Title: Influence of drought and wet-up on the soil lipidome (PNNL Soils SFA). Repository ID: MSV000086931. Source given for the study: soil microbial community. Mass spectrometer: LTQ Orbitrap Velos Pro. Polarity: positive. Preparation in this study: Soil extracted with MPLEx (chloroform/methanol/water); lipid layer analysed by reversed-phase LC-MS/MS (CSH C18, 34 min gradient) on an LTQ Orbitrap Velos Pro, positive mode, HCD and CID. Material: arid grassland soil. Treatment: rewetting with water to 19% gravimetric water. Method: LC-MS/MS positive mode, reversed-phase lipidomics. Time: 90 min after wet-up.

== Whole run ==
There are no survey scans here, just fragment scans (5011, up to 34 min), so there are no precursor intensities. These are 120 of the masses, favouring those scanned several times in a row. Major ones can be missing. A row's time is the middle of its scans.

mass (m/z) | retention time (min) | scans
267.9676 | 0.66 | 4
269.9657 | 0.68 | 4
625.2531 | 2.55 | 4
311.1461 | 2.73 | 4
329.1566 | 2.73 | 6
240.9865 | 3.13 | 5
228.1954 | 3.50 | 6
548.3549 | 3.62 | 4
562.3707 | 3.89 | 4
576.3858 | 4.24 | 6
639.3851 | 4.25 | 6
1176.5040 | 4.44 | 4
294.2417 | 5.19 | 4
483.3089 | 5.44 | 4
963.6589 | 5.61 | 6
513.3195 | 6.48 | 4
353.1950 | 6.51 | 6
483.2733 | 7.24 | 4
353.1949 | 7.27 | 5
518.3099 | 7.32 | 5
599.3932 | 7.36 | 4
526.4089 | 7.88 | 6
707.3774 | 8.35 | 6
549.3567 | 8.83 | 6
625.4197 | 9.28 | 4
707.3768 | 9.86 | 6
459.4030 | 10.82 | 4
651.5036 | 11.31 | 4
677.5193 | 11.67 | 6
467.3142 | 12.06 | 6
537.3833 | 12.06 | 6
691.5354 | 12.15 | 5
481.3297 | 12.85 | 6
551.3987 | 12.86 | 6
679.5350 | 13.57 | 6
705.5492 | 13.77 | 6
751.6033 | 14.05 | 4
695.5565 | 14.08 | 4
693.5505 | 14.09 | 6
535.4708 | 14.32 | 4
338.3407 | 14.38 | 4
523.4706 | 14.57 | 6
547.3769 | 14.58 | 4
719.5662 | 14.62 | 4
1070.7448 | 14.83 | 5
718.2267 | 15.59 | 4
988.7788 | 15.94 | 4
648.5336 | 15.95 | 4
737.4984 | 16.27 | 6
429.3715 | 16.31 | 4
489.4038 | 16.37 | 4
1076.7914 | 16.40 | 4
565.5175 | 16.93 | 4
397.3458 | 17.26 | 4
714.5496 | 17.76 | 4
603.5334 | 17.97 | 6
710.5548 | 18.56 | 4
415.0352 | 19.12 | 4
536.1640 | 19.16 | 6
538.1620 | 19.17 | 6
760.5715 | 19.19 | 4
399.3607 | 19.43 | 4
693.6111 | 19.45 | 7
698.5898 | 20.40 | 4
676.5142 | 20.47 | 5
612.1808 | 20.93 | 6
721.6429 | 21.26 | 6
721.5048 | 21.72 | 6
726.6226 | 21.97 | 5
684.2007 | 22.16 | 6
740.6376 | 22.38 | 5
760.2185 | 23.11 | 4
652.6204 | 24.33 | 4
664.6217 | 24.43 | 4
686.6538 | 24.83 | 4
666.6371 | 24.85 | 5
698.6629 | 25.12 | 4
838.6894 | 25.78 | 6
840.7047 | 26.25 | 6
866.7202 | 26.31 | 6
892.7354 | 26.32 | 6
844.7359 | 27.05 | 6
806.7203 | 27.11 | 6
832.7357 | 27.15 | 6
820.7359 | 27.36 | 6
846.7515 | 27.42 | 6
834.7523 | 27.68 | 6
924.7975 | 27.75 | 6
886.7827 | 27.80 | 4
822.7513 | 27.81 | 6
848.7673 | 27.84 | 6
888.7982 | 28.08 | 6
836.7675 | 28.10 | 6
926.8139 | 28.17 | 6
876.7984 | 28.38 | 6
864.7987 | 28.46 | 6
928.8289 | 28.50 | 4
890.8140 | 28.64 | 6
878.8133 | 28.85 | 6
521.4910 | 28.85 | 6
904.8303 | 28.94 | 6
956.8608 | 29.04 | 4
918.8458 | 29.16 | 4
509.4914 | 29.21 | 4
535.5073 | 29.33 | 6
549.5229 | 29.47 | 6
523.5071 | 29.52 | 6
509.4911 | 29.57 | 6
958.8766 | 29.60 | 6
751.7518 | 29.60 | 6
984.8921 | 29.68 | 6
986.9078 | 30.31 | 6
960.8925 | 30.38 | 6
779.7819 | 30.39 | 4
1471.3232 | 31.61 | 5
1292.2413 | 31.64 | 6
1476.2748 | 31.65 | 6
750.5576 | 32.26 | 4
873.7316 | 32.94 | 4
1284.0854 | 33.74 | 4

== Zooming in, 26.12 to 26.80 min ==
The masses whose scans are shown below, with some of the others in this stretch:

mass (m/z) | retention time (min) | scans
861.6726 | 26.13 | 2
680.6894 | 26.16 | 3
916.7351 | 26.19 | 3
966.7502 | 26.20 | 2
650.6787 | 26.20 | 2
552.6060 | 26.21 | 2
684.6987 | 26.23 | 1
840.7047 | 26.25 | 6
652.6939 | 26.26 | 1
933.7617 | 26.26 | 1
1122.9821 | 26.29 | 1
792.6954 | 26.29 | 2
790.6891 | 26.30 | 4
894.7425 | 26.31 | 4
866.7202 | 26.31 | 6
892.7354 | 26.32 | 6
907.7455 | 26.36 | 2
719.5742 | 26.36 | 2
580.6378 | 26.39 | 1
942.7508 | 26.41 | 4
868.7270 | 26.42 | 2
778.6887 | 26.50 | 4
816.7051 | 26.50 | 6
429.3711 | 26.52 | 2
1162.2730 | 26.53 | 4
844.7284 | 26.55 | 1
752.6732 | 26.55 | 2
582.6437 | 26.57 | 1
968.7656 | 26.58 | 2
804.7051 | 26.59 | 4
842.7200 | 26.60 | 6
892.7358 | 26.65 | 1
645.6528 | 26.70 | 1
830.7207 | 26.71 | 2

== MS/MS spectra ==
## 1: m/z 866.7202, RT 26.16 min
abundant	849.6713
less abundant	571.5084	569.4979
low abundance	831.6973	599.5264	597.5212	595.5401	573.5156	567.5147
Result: Best ion formula, uncertain: C55H96NO6+. A better scan would help confirm this. Much of the strong signal is not assigned to this ion.

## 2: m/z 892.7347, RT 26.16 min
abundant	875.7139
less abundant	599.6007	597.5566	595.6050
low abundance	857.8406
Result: Best ion formula, uncertain: C57H98NO6+.

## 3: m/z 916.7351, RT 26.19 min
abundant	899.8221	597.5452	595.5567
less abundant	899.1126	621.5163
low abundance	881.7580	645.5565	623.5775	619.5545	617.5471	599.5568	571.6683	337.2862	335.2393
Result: Best ion formula, uncertain: C59H98NO6+.

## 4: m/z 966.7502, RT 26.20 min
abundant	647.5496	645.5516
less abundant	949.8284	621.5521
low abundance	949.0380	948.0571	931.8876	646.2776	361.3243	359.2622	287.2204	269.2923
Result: Best ion formula, uncertain: C63H100NO6+.

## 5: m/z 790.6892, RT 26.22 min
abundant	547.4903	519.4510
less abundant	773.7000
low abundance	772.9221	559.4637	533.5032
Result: Ion formula C49H92NO6+; adduct and structure open. A better scan would help confirm this.

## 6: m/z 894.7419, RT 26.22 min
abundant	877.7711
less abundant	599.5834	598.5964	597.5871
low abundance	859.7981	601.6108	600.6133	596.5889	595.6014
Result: Best ion formula, uncertain: C57H98NO6+. The selected precursor is its M+2 isotope peak.

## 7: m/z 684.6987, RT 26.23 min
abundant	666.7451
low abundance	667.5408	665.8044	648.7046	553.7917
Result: Likely inorganic or metal-containing ion.

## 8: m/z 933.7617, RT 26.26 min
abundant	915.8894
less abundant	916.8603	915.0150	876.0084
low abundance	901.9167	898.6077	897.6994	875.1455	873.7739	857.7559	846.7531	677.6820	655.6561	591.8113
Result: Best ion formula, uncertain: C59H101N2O6+. This ion alone may not settle the call.

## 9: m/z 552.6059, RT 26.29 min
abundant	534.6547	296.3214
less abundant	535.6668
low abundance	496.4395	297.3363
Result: Best ion formula, uncertain: C37H78NO+. A better scan would help confirm this.

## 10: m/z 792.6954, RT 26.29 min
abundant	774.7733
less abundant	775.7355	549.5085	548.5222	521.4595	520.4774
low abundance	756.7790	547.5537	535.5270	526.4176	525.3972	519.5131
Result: Best ion formula, uncertain: C49H92NO6+. The selected precursor is its M+2 isotope peak.

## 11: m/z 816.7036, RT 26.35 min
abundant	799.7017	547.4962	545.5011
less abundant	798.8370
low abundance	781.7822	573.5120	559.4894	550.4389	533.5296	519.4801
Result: Best ion formula, uncertain: C51H94NO6+.
Peak assignments: 533.5296: C36H69O2+; 547.4962: C35H65NO3+•; 559.4894: C33H67O6+; 799.7017: C51H93NO5+•

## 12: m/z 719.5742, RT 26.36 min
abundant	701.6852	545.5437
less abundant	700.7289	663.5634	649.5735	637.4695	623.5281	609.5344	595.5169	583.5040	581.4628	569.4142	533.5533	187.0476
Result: Ion formula C51H75O2+; adduct and structure open. A better scan would help confirm this. Much of the strong signal is not assigned to this ion.

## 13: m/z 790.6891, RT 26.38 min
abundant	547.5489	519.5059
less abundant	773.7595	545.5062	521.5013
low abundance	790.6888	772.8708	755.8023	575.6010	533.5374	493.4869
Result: Ion formula C49H92NO6+; adduct and structure open. A better scan would help confirm this.

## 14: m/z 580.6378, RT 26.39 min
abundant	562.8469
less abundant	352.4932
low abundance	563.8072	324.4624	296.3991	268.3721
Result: Likely inorganic or metal-containing ion. A better scan would help confirm this.

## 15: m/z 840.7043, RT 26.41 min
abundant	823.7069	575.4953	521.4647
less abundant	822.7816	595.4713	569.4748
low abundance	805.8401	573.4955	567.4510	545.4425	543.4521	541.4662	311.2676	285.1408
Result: Best ion formula, uncertain: C53H94NO6+.

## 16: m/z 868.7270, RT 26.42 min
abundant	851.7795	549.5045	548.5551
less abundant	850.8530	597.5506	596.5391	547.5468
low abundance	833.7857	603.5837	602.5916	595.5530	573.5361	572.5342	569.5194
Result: Best ion formula, uncertain: C55H96NO6+. The selected precursor is its M+2 isotope peak.

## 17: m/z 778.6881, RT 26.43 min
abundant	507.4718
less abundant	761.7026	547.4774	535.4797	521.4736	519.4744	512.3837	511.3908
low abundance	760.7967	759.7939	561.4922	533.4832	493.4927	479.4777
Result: Best ion formula, uncertain: C48H92NO6+.

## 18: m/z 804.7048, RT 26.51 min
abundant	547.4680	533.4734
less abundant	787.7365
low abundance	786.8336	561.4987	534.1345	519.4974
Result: Ion formula C50H94NO6+; adduct and structure open. A better scan would help confirm this.

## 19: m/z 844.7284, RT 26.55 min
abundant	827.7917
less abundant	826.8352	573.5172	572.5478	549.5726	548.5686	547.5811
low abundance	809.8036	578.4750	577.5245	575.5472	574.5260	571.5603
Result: Best ion formula, uncertain: C53H96NO6+. The selected precursor is its M+2 isotope peak.

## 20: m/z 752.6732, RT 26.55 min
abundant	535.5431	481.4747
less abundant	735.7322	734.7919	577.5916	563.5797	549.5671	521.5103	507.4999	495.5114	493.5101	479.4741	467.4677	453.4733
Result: Best ion formula, uncertain: C46H90NO6+.

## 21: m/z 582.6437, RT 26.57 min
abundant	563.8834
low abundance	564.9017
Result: Likely inorganic or metal-containing ion. A better scan would help confirm this.

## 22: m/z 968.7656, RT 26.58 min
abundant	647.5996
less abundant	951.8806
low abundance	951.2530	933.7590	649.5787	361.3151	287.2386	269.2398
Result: Best ion formula, uncertain: C63H102NO6+. A better scan would help confirm this.
Peak assignments: 647.5996: C45H77NO+•

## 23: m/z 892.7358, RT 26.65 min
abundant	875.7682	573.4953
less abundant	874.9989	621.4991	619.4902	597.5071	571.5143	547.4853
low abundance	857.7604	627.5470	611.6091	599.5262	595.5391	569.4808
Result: Ion formula C57H98NO6+; adduct and structure open. Class: Glycerolipids.
Peak assignments: 547.4853: C39H63O+; 569.4808: C37H63NO3+•; 597.5071: C36H69O6+; 611.6091: C43H79O+; 619.4902: C38H67O6+; 627.5470: C45H71O+

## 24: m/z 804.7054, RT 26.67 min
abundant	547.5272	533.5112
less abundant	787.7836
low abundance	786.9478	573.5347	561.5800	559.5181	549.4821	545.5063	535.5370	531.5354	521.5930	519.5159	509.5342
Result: Best ion formula, uncertain: C50H94NO6+.

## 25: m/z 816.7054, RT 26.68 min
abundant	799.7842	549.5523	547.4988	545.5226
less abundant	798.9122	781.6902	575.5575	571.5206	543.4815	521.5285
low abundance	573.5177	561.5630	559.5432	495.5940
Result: Best ion formula, uncertain: C51H94NO6+.

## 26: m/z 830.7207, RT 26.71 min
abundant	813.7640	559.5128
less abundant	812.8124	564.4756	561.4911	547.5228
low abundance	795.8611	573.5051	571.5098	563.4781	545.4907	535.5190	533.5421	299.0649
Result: Best ion formula, uncertain: C52H96NO6+.

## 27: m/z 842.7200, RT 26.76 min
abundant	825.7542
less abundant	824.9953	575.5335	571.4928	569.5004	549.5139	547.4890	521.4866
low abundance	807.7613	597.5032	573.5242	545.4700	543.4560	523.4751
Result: Best ion formula, uncertain: C53H96NO6+. Much of the strong signal is not assigned to this ion.

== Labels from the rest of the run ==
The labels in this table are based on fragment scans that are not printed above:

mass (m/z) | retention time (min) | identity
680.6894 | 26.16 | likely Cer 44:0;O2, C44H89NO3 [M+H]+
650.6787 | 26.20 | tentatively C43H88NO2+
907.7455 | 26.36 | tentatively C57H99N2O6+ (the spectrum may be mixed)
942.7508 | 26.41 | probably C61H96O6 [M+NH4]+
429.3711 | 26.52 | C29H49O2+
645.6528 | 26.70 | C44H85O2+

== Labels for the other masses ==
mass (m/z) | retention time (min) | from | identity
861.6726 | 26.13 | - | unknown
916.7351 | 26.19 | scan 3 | tentatively C59H98NO6+
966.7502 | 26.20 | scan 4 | tentatively C63H100NO6+
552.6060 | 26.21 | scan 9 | tentatively C37H78NO+
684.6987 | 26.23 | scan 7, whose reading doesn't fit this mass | unknown
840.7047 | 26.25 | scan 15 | tentatively C53H94NO6+
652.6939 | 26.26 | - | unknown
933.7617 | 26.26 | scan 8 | tentatively C59H101N2O6+
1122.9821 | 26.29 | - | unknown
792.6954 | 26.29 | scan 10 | perhaps an isotope peak of C49H92NO6+
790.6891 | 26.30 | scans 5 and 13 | probably C49H92NO6+
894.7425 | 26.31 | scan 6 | perhaps an isotope peak of C57H98NO6+
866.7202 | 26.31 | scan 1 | tentatively C55H96NO6+ (the spectrum may be mixed)
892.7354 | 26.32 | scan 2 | tentatively C57H98NO6+
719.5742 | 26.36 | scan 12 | probably C51H75O2+ (the spectrum may be mixed)
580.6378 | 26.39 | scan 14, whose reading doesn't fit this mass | unknown
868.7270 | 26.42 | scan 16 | perhaps an isotope peak of C55H96NO6+
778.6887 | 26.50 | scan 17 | tentatively C48H92NO6+
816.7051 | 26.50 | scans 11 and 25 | tentatively C51H94NO6+
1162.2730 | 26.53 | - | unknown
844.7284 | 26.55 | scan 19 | perhaps an isotope peak of C53H96NO6+
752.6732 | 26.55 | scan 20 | tentatively C46H90NO6+
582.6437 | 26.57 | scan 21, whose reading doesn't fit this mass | unknown
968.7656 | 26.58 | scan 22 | tentatively C63H102NO6+
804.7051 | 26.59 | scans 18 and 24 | probably C50H94NO6+
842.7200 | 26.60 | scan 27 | tentatively C53H96NO6+ (the spectrum may be mixed)
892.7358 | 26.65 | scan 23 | C57H98NO6+
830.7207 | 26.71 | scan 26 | tentatively C52H96NO6+